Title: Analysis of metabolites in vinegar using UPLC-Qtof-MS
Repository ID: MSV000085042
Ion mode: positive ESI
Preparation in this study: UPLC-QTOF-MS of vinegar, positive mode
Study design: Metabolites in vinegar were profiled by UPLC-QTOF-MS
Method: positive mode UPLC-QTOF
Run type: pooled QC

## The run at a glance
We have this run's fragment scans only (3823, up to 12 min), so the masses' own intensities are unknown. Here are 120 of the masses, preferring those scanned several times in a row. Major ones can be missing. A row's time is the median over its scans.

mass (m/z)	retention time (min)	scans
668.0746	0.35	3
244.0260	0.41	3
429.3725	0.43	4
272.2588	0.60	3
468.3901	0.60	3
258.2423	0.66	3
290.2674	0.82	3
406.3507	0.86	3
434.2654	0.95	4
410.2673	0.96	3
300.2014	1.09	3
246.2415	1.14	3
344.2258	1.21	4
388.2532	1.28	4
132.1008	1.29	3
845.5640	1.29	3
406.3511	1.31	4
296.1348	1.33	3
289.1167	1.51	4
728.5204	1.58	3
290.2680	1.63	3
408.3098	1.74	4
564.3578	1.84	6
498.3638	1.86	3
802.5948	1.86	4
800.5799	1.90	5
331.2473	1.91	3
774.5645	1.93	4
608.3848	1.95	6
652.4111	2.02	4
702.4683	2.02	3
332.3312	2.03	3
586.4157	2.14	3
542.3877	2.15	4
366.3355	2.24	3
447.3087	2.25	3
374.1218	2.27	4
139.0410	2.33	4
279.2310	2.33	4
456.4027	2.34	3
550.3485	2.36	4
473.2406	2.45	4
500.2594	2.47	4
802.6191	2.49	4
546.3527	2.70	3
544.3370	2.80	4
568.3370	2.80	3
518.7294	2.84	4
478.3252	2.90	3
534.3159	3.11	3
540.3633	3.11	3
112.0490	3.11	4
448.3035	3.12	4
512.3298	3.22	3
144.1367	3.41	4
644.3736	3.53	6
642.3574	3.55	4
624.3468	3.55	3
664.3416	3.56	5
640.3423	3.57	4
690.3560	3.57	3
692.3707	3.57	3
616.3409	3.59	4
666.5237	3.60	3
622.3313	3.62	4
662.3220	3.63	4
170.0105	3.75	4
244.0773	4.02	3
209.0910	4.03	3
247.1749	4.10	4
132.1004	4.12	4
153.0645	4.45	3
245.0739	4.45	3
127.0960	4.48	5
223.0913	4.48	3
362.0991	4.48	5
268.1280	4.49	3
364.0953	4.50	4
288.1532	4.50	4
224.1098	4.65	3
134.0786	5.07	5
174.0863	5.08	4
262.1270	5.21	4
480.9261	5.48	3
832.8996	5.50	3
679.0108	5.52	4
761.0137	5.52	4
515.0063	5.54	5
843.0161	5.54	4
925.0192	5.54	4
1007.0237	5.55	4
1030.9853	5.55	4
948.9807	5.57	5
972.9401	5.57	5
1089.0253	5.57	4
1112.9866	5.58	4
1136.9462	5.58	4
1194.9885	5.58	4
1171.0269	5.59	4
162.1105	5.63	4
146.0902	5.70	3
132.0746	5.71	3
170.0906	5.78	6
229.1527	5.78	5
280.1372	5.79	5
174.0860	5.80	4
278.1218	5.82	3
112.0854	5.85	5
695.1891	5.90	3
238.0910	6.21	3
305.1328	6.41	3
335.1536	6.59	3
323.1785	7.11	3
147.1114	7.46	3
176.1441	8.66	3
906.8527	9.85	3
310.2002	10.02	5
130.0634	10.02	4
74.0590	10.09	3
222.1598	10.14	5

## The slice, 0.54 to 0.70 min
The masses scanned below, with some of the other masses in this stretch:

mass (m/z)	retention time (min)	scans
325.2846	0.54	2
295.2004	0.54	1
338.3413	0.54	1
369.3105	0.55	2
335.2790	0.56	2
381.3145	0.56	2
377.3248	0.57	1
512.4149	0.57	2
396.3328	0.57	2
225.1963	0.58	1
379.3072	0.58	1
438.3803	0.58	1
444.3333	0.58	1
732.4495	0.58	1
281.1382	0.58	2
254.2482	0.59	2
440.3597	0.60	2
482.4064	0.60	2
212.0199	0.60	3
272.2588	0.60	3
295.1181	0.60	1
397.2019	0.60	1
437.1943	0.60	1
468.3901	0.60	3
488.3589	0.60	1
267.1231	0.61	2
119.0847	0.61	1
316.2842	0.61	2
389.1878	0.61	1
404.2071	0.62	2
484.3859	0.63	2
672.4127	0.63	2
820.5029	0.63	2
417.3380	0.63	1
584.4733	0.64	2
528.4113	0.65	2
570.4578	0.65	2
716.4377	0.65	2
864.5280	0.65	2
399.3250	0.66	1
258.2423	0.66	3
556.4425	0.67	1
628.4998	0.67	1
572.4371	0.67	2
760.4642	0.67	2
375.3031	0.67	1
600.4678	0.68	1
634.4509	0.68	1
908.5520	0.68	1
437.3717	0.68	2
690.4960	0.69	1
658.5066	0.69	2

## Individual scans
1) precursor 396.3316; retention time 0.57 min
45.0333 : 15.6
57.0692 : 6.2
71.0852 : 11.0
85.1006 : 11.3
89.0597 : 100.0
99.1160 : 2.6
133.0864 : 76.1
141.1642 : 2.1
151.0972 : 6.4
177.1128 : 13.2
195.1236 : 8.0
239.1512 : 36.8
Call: Ion C20H46NO6+, likely [M+NH4]+ of C20H42O6; structure open.
Candidates for C20H42O6 [M+NH4]+, with the chance of each:
2-[2-[2-[2-(2-decoxyethoxy)ethoxy]ethoxy]ethoxy]ethanol, CCCCCCCCCCOCCOCCOCCOCCOCCO: 0.14
CCCCCCCCC(C)OCCOCCOCCOCCOCCO: 0.13
CCCCCCC(C)CCOCCOCCOCCOCCOCCO: 0.04
CCCCCCCC(CC)OCCOCCOCCOCCOCCO: 0.03
not listed: 0.66
Fragment ions:
177.1128 = C8H17O4+
151.0972 = C6H15O4+
133.0864 = C6H13O3+
89.0597 = C4H9O2+
85.1006 = C6H13+
71.0852 = C5H11+
57.0692 = C4H9+
45.0333 = C2H5O+

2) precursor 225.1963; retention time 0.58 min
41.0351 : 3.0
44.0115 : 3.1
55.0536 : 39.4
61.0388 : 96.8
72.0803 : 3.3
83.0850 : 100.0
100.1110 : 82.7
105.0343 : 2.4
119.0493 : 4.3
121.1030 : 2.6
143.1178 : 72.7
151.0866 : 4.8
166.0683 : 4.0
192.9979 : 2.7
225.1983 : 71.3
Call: Neutral formula C13H24N2O ([M+H]+); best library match Dicyclohexylurea, SMILES O=C(NC1CCCCC1)NC1CCCCC1.
Fragment ions:
143.1178 = C7H15N2O+ (piece *NC(=O)NC1CCCCC1)
100.1110 = C6H14N+ (piece *NC1CCCCC1)
83.0850 = C6H11+ (piece *C1CCCCC1)
55.0536 = C4H7+
44.0115 = CH2NO+

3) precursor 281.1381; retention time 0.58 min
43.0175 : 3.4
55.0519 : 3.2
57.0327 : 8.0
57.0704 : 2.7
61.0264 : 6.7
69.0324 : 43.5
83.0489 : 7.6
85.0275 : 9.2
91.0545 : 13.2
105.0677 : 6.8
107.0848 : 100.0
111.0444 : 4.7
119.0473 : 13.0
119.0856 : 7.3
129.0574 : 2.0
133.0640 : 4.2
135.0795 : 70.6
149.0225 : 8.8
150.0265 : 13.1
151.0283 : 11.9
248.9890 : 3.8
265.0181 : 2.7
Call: Ion formula C15H21O5+; adduct and structure open.
Candidates for C15H22O6 [M+H-H2O]+, with the chance of each:
Cc1ccc(C2OC(CO)C(O)C(C(O)CO)O2)cc1C: 0.18
Cc1ccc(C2OCC(O)C(C(O)C(O)CO)O2)cc1C: 0.08
not listed: 0.74
Fragment ions:
149.0225 = C8H5O3+
135.0795 = C9H11O+
133.0640 = C9H9O+
119.0856 = C9H11+
119.0473 = C8H7O+
111.0444 = C6H7O2+
107.0848 = C8H11+
105.0677 = C8H9+
91.0545 = C7H7+
85.0275 = C4H5O2+
83.0489 = C5H7O+
69.0324 = C4H5O+
61.0264 = C2H5O2+
57.0327 = C3H5O+

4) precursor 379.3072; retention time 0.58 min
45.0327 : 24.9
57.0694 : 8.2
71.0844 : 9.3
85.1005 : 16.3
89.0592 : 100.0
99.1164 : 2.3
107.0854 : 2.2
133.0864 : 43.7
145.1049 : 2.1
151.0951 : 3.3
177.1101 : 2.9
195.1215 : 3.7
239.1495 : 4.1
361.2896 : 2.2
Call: Appears at about the same time as scan 1, and the two masses fit one molecule, C20H42O6, as [M+NH4]+ there and [M+H]+ here. Tentatively 2-[2-[2-[2-(2-decoxyethoxy)ethoxy]ethoxy]ethoxy]ethanol, CCCCCCCCCCOCCOCCOCCOCCOCCO or a related isomer (C20H42O6, [M+H]+).
Fragment ions:
239.1495 = C10H23O6+
133.0864 = C6H13O3+
89.0592 = C4H9O2+
85.1005 = C6H13+
71.0844 = C5H11+
57.0694 = C4H9+
45.0327 = C2H5O+

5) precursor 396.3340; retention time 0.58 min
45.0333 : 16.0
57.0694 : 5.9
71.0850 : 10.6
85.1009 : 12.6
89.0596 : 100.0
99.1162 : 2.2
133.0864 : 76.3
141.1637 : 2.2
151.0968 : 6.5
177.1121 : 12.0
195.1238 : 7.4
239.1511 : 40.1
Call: Comes out with scan 4, and together they fit one molecule, C20H42O6, as [M+H]+ there and [M+NH4]+ here. So this ion is probably C20H46NO6+.
Candidates for C20H42O6 [M+NH4]+, with the chance of each:
2-[2-[2-[2-(2-decoxyethoxy)ethoxy]ethoxy]ethoxy]ethanol, CCCCCCCCCCOCCOCCOCCOCCOCCO: 0.14
CCCCCCCCC(C)OCCOCCOCCOCCOCCO: 0.13
CCCCCCC(C)CCOCCOCCOCCOCCOCCO: 0.04
CCCCCCCC(CC)OCCOCCOCCOCCOCCO: 0.03
not listed: 0.66
Fragment ions:
177.1121 = C8H17O4+
151.0968 = C6H15O4+
133.0864 = C6H13O3+
89.0596 = C4H9O2+
85.1009 = C6H13+
71.0850 = C5H11+
57.0694 = C4H9+
45.0333 = C2H5O+

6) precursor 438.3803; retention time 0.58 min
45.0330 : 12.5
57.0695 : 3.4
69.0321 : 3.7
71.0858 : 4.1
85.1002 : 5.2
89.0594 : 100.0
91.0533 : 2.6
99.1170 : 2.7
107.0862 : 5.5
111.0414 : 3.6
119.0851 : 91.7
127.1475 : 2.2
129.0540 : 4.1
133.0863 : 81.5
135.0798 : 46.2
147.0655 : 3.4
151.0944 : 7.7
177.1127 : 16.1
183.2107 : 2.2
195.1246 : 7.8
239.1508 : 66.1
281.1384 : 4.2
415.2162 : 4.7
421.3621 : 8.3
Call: Low-mass fragments fit 107.0862 C8H11+, 89.0594 C4H9O2+, 85.1002 C6H13+, 45.0330 C2H5O+.

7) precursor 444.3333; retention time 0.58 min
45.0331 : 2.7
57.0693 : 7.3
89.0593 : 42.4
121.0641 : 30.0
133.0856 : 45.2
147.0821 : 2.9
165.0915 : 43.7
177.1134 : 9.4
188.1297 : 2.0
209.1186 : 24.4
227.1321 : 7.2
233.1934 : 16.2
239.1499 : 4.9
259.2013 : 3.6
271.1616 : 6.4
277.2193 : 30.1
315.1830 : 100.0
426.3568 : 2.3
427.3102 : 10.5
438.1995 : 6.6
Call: Ion formula C24H46NO6+; adduct and structure open.
Fragment ions:
165.0915 = C10H13O2+
121.0641 = C8H9O+
57.0693 = C4H9+

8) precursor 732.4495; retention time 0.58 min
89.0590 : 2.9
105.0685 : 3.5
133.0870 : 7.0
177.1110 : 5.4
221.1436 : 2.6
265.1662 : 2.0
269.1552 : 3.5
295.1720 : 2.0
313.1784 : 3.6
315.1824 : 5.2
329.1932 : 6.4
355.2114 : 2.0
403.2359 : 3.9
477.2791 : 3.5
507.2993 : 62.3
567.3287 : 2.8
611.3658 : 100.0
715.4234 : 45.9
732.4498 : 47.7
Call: Candidate ion formulas, none certain: C41H67NO8P+, score 0.20; C43H62N3O7+, score 0.18. Precursor loses NH3 to 715.4234.

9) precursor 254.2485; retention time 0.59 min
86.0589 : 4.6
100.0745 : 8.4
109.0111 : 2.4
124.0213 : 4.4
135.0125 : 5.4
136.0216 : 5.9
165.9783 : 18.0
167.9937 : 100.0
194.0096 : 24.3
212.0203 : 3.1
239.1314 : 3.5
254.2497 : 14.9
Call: Best ion formula, uncertain: C16H32NO+. Another ion of the same compound would help confirm this. Much of the strong signal is not assigned to this ion.

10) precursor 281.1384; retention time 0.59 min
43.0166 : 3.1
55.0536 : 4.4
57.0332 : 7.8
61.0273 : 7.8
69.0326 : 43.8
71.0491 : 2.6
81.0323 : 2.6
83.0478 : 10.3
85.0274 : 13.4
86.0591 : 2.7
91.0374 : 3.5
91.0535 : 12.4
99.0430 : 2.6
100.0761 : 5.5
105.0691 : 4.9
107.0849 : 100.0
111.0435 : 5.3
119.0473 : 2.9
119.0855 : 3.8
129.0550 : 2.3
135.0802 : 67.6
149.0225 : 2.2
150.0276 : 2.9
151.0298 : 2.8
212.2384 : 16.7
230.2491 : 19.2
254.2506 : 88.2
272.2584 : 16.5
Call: Ion formula C15H21O5+; adduct and structure open.
Candidates for C15H22O6 [M+H-H2O]+, with the chance of each:
Cc1ccc(C2OC(CO)C(O)C(C(O)CO)O2)cc1C: 0.18
Cc1ccc(C2OCC(O)C(C(O)C(O)CO)O2)cc1C: 0.08
not listed: 0.74
Fragment ions:
135.0802 = C9H11O+
111.0435 = C6H7O2+
107.0849 = C8H11+
105.0691 = C8H9+
91.0535 = C7H7+
85.0274 = C4H5O2+
83.0478 = C5H7O+
69.0326 = C4H5O+
61.0273 = C2H5O2+
57.0332 = C3H5O+
55.0536 = C4H7+

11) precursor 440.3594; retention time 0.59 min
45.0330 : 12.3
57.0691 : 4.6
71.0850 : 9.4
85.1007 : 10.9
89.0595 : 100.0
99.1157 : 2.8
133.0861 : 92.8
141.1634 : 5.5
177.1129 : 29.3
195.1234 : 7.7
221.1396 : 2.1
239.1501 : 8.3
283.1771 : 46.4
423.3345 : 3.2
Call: Ion formula C22H50NO7+; adduct and structure open.
Fragment ions:
195.1234 = C8H19O5+
141.1634 = C10H21+
133.0861 = C6H13O3+
89.0595 = C4H9O2+
85.1007 = C6H13+
71.0850 = C5H11+
57.0691 = C4H9+
45.0330 = C2H5O+

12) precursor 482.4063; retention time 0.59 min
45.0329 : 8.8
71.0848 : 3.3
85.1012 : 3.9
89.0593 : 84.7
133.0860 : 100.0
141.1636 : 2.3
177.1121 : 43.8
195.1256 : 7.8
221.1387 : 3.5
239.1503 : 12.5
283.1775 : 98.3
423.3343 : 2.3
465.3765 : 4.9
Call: Ion C25H56NO7+, likely [M+NH4]+ of C25H52O7; structure open. Class: Organooxygen compounds.
Candidates for C25H52O7 [M+NH4]+, with the chance of each:
CCCCCCCCCCCCCOCCOCCOCCOCCOCCOCCO: 0.50
not listed: 0.50
Fragment ions:
465.3765 = C25H53O7+ (NH3 lost)
45.0329 = C2H5O+

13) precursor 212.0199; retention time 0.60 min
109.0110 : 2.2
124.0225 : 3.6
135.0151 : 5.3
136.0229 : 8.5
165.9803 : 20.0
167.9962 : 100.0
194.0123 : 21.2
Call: Candidate ion formulas, none certain: C5H10NO6S+, score 0.60; C8H7ClN3O2+, score 0.37. If C5H10NO6S+: assigned ions: 194.0123 C5H8NO5S+, 167.9962 C3H6NO5S+, 165.9803 C3H4NO5S+, 136.0229 C3H6NO5+.

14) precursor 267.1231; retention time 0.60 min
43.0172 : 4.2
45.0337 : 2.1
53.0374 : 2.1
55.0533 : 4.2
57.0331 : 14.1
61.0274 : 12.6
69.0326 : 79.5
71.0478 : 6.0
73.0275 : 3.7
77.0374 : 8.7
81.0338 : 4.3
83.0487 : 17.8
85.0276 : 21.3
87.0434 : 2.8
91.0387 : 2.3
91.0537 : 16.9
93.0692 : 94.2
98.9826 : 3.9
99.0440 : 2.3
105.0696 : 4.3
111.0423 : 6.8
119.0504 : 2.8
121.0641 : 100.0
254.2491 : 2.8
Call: Ion formula C14H19O5+; adduct and structure open.
Candidates for C14H20O6 [M+H-H2O]+, with the chance of each:
Cc1ccc(C2OC(CO)C(O)C(C(O)CO)O2)cc1: 0.06
Cc1ccc(C2OCC(O)C(C(O)C(O)CO)O2)cc1: 0.06
not listed: 0.88
Fragment ions:
121.0641 = C8H9O+
111.0423 = C6H7O2+
105.0696 = C8H9+
93.0692 = C7H9+
91.0537 = C7H7+
85.0276 = C4H5O2+
83.0487 = C5H7O+
81.0338 = C5H5O+
77.0374 = C6H5+
71.0478 = C4H7O+
69.0326 = C4H5O+
61.0274 = C2H5O2+
57.0331 = C3H5O+
55.0533 = C4H7+
43.0172 = C2H3O+

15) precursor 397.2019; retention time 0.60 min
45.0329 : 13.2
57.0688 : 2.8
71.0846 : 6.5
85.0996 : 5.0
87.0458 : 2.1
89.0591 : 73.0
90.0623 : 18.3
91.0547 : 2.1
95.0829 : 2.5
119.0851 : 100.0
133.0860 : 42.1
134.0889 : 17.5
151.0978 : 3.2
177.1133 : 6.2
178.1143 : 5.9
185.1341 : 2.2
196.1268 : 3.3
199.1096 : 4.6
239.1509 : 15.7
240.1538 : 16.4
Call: Low-mass fragments fit 89.0591 C4H9O2+, 71.0846 C5H11+, 45.0329 C2H5O+.

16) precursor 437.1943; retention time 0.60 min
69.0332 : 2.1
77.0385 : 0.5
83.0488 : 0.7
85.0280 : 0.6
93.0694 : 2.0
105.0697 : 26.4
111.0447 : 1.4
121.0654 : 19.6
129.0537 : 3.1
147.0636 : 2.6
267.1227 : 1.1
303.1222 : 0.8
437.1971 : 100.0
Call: Candidate ion formulas, none certain: C26H29O6+, score 0.26.

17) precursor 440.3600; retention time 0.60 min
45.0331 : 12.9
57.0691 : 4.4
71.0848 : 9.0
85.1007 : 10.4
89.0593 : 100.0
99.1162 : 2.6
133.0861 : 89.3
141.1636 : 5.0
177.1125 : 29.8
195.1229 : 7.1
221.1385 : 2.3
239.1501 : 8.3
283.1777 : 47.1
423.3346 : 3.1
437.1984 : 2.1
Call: Ion C22H50NO7+, likely [M+NH4]+ of C22H46O7; structure open. Class: Organooxygen compounds.
Candidates for C22H46O7 [M+NH4]+, with the chance of each:
CCCCCCCCC(C)OCCOCCOCCOCCOCCOCCO (in silico): 0.10
CCCCCC(CCCC)OCCOCCOCCOCCOCCOCCO: 0.08
CCCCCCC(CCC)OCCOCCOCCOCCOCCOCCO: 0.06
CCCCCCCCCCOCCOCCOCCOCCOCCOCCO: 0.04
CCCCCCCC(CC)OCCOCCOCCOCCOCCOCCO (in silico): 0.04
not listed: 0.68
Fragment ions:
195.1229 = C8H19O5+
177.1125 = C8H17O4+
141.1636 = C10H21+
133.0861 = C6H13O3+
89.0593 = C4H9O2+
85.1007 = C6H13+
71.0848 = C5H11+
57.0691 = C4H9+
45.0331 = C2H5O+

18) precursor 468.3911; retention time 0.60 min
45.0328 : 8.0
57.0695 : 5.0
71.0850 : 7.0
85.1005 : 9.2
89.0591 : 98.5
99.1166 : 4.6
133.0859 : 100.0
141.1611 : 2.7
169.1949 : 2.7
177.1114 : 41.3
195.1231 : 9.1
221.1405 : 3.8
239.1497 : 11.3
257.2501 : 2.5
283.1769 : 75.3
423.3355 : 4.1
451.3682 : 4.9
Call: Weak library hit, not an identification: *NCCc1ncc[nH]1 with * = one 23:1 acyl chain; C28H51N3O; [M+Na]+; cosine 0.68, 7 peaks. Low-mass fragments fit 89.0591 C4H9O2+, 85.1005 C6H13+, 71.0850 C5H11+, 57.0695 C4H9+, 45.0328 C2H5O+.

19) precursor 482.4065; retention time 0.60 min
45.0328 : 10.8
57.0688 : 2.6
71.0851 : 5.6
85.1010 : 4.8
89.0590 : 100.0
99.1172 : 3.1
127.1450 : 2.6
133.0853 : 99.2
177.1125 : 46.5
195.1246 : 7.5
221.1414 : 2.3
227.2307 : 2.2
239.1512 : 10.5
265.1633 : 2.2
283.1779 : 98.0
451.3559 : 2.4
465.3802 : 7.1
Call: Ion C25H56NO7+, likely [M+NH4]+ of C25H52O7; structure open. Class: Organooxygen compounds.
Candidates for C25H52O7 [M+NH4]+, with the chance of each:
CCCCCCCCCCCCCOCCOCCOCCOCCOCCOCCO: 0.50
not listed: 0.50
Fragment ions:
465.3802 = C25H53O7+ (NH3 lost)
85.1010 = C6H13+
71.0851 = C5H11+
45.0328 = C2H5O+

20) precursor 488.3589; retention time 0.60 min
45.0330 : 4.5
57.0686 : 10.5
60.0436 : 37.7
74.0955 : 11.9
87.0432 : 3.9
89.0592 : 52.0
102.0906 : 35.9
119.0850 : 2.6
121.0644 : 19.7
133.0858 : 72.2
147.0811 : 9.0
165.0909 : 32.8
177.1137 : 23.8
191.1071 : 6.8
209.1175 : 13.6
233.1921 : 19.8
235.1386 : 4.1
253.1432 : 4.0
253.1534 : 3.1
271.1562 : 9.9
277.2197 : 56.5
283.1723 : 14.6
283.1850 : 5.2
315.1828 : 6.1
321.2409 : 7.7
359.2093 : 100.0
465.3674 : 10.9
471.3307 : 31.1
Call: Ion formula C26H50NO7+; adduct and structure open.
Fragment ions:
471.3307 = C26H47O7+ (NH3 lost)
283.1723 = C12H27O7+
253.1432 = C14H21O4+
209.1175 = C12H17O3+
191.1071 = C12H15O2+
165.0909 = C10H13O2+
147.0811 = C10H11O+
121.0644 = C8H9O+
57.0686 = C4H9+
45.0330 = C2H5O+

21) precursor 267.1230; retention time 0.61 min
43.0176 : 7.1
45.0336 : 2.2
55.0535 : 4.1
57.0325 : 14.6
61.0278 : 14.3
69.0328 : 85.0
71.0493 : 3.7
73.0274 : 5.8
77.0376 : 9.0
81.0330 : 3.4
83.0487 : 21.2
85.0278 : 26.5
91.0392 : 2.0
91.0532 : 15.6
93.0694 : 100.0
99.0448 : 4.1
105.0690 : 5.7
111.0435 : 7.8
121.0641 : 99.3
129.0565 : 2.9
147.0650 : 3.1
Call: Ion formula C14H19O5+; adduct and structure open.
Candidates for C14H20O6 [M+H-H2O]+, with the chance of each:
Cc1ccc(C2OC(CO)C(O)C(C(O)CO)O2)cc1: 0.06
Cc1ccc(C2OCC(O)C(C(O)C(O)CO)O2)cc1: 0.06
not listed: 0.88
Fragment ions:
121.0641 = C8H9O+
111.0435 = C6H7O2+
105.0690 = C8H9+
99.0448 = C5H7O2+
93.0694 = C7H9+
91.0532 = C7H7+
85.0278 = C4H5O2+
83.0487 = C5H7O+
77.0376 = C6H5+
73.0274 = C3H5O2+
69.0328 = C4H5O+
61.0278 = C2H5O2+
57.0325 = C3H5O+
55.0535 = C4H7+
43.0176 = C2H3O+

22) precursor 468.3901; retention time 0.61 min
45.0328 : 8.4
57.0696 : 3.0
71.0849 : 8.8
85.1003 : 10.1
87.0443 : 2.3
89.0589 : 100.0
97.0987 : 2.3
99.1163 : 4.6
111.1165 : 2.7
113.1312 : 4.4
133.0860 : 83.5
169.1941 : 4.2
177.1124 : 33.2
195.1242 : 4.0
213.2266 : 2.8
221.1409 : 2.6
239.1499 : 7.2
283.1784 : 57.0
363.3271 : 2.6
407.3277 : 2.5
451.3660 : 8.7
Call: Tentative: *NCCc1ncc[nH]1 with * = one 23:1 acyl chain (C28H51N3O, [M+Na]+).
Fragment ions:
85.1003 = C6H13+
71.0849 = C5H11+
57.0696 = C4H9+

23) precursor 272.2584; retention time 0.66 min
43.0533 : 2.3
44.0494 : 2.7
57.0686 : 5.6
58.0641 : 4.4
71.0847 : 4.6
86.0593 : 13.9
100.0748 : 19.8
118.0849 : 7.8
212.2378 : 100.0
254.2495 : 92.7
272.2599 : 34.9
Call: Ion formula C16H34NO2+; adduct and structure open.
Fragment ions:
272.2599 = C16H34NO2+ (precursor)
212.2378 = C14H30N+ (C2H4O2 lost)
118.0849 = C5H12NO2+
100.0748 = C5H10NO+
86.0593 = C4H8NO+
71.0847 = C5H11+
58.0641 = C3H8N+
57.0686 = C4H9+

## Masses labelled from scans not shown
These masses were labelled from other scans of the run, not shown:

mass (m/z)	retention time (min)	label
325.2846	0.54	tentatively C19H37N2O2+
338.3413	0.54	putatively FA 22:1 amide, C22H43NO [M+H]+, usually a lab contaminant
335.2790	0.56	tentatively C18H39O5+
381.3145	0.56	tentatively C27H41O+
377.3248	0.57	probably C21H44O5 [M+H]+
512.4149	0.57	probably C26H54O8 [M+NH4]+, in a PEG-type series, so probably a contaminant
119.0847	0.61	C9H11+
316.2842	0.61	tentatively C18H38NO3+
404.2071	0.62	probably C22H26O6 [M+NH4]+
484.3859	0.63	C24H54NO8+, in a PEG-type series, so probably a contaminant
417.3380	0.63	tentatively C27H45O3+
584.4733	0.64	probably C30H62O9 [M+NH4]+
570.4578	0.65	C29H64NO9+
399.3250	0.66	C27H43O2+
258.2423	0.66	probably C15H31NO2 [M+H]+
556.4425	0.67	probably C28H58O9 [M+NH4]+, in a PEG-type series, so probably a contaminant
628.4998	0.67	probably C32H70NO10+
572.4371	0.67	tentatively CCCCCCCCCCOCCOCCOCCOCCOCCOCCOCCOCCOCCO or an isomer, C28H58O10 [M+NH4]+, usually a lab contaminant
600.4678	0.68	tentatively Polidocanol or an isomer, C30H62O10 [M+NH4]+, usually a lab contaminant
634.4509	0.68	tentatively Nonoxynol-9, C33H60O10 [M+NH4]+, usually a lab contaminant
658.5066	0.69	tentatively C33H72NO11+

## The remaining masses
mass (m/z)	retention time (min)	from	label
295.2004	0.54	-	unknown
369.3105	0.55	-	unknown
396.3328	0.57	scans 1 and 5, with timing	probably [M+NH4]+ of the molecule that gives 379.3072 (C20H42O6), usually a lab contaminant
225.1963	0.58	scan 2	putatively Dicyclohexylurea, C13H24N2O [M+H]+, usually a lab contaminant
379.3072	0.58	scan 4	tentatively 2-[2-[2-[2-(2-decoxyethoxy)ethoxy]ethoxy]ethoxy]ethanol or an isomer, C20H42O6 [M+H]+, usually a lab contaminant
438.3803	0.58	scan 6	unknown
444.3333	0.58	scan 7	C24H46NO6+
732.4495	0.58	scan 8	unknown
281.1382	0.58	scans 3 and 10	C15H21O5+
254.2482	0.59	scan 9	tentatively C16H32NO+ (the spectrum may be mixed)
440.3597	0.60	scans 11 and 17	probably C22H46O7 [M+NH4]+, in a PEG-type series, so probably a contaminant
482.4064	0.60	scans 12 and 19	probably C25H52O7 [M+NH4]+
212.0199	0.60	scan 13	unknown
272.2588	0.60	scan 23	C16H34NO2+
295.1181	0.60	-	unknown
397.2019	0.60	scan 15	unknown
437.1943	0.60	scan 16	unknown
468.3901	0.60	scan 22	probably C28H51N3O [M+Na]+
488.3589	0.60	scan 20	C26H50NO7+
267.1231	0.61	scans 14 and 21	C14H19O5+
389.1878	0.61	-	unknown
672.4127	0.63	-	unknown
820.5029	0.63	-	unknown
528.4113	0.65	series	probably an ethoxylated polymer, one of a series with steps of C2H4O
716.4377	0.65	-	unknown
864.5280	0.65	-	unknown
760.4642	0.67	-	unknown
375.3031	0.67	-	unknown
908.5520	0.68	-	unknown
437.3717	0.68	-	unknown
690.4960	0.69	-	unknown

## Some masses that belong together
- At 0.58 min, 2 masses probably come from one molecule, tentatively 2-[2-[2-[2-(2-decoxyethoxy)ethoxy]ethoxy]ethoxy]ethanol or an isomer (C20H42O6), usually a lab contaminant: 379.3072 [M+H]+ and 396.3328 [M+NH4]+.